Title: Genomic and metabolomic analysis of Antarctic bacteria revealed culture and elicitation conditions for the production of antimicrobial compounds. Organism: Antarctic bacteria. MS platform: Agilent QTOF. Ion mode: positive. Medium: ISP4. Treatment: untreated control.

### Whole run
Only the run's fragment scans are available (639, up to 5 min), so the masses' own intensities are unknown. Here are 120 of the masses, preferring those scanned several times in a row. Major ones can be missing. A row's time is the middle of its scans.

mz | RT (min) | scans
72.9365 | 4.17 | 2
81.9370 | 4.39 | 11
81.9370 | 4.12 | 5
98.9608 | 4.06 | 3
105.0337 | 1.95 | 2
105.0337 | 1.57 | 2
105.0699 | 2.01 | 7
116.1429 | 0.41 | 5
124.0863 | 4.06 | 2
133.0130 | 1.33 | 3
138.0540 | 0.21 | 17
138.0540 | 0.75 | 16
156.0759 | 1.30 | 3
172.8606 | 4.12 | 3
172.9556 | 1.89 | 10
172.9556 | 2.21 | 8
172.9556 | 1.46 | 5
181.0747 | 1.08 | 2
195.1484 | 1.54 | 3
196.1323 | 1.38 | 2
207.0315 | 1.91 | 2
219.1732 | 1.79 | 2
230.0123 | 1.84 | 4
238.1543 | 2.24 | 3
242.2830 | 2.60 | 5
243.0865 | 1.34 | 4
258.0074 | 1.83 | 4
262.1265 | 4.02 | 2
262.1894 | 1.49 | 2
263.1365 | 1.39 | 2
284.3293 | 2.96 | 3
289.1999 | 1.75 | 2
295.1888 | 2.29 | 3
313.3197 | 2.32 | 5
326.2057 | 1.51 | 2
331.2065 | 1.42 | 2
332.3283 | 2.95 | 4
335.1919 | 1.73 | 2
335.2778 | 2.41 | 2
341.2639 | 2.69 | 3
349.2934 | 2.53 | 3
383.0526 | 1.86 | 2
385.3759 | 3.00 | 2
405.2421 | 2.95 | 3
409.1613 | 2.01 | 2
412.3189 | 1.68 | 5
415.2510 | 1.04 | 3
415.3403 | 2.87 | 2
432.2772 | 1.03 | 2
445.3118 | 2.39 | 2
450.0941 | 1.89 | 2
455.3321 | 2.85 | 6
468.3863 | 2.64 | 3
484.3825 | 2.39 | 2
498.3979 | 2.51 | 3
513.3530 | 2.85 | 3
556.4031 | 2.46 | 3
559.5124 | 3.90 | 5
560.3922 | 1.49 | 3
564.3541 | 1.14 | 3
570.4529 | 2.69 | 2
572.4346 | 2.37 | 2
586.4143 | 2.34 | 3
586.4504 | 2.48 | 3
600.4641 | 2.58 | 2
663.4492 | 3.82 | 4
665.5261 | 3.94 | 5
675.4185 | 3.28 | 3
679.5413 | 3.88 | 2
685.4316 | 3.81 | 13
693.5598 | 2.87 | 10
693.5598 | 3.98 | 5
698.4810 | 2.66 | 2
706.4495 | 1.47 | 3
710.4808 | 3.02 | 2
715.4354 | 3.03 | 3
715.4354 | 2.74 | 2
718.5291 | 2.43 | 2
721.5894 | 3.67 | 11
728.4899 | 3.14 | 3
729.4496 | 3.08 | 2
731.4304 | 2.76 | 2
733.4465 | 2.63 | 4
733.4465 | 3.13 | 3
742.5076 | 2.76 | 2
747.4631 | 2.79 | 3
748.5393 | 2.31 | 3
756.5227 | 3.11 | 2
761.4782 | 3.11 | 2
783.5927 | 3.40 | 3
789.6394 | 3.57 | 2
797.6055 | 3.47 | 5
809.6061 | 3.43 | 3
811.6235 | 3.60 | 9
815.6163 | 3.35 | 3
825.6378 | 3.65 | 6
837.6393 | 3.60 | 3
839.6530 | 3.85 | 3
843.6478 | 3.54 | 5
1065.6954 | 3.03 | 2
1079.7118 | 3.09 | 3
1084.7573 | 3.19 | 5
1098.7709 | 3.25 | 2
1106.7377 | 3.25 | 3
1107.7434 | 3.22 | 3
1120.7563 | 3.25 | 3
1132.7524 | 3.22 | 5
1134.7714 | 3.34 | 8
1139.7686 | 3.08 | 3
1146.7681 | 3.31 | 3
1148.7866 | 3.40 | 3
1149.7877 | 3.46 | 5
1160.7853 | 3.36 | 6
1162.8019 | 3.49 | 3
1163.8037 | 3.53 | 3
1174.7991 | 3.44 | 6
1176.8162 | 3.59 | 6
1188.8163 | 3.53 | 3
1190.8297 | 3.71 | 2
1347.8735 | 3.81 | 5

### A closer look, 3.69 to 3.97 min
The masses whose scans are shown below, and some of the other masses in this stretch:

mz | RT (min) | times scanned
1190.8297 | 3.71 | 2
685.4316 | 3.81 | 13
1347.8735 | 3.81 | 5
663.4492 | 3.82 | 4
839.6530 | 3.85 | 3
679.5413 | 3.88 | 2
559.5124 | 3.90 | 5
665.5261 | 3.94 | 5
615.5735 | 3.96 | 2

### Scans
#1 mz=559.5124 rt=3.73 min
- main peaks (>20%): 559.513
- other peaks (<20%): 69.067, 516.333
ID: Ion formula C34H68N2NaO2+; adduct and structure open. Another ion of the same compound would help confirm this.

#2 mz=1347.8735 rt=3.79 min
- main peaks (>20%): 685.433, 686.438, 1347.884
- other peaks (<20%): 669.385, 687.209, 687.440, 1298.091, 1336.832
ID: Ion formula C84H126NaO8P2+; adduct and structure open. Another ion of the same compound would help confirm this. Much of the strong signal is not assigned to this ion.

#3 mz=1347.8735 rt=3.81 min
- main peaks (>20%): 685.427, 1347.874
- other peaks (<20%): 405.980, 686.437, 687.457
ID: Ion formula C84H126NaO8P2+; adduct and structure open. Another ion of the same compound would help confirm this.

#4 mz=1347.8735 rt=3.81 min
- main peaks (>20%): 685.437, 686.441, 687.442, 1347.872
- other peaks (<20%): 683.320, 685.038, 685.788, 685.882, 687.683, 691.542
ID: Ion formula C84H126NaO8P2+; adduct and structure open. Another ion of the same compound would help confirm this. Much of the strong signal is not assigned to this ion.

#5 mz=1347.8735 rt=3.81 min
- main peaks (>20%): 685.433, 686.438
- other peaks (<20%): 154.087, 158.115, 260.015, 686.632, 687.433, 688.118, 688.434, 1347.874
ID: Ion formula C84H126NaO8P2+; adduct and structure open. Another ion of the same compound would help confirm this. Much of the strong signal is not assigned to this ion.

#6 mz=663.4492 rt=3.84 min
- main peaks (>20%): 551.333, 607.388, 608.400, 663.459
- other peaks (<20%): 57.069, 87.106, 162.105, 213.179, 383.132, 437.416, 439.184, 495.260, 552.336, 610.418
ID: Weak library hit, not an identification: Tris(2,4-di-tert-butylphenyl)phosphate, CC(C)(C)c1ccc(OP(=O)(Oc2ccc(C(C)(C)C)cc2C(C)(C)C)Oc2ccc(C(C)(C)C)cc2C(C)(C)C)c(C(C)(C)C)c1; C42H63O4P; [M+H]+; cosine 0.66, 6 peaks. Mass differences fit C4H8 to 607.388. By mass alone: 57.069 C4H9+.

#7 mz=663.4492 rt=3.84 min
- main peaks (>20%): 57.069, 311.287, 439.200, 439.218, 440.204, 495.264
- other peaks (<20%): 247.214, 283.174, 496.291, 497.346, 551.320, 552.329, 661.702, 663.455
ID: Best ion formula, uncertain: C42H64O4P+. Class: Organic phosphoric acids and derivatives.
Fragment ions:
- m/z 663.455 C42H64O4P+ precursor
- m/z 495.264 C30H40O4P+ (loss of C12H24)
- m/z 439.200 C26H32O4P+
- m/z 57.069 C4H9+
Structure candidates for C42H63O4P [M+H]+, most likely first:
- Tris(2,4-di-tert-butylphenyl)phosphate, CC(C)(C)c1ccc(OP(=O)(Oc2ccc(C(C)(C)C)cc2C(C)(C)C)Oc2ccc(C(C)(C)C)cc2C(C)(C)C)c(C(C)(C)C)c1 (16%)
- tris(2,3-ditert-butylphenyl) phosphate, CC(C)(C)c1cccc(OP(=O)(Oc2cccc(C(C)(C)C)c2C(C)(C)C)Oc2cccc(C(C)(C)C)c2C(C)(C)C)c1C(C)(C)C (11%)
- tris(2,6-ditert-butylphenyl) phosphate, CC(C)(C)c1cccc(C(C)(C)C)c1OP(=O)(Oc1c(C(C)(C)C)cccc1C(C)(C)C)Oc1c(C(C)(C)C)cccc1C(C)(C)C (6%)
- something else (67%)

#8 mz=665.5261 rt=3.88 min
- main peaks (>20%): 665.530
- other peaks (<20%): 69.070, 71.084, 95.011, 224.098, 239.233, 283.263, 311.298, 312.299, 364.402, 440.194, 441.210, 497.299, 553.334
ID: By mass alone: 71.084 C5H11+, 69.070 C5H9+.

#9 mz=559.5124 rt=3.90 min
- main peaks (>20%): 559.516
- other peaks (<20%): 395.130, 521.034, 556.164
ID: Ion formula C34H68N2NaO2+; adduct and structure open. Another ion of the same compound would help confirm this.

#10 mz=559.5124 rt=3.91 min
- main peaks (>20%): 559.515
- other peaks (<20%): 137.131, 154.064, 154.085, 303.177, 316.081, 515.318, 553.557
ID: Ion formula C34H68N2NaO2+; adduct and structure open. Another ion of the same compound would help confirm this.

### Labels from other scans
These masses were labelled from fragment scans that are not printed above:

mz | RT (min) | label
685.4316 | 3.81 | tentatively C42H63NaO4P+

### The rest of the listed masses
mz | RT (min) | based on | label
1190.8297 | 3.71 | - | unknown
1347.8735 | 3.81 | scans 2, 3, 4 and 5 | probably C84H126NaO8P2+ (the spectrum may be mixed)
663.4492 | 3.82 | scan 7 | tentatively C42H64O4P+
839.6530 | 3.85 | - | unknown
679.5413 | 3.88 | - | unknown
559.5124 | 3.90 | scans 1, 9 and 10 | probably C34H68N2NaO2+
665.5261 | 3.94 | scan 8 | unknown
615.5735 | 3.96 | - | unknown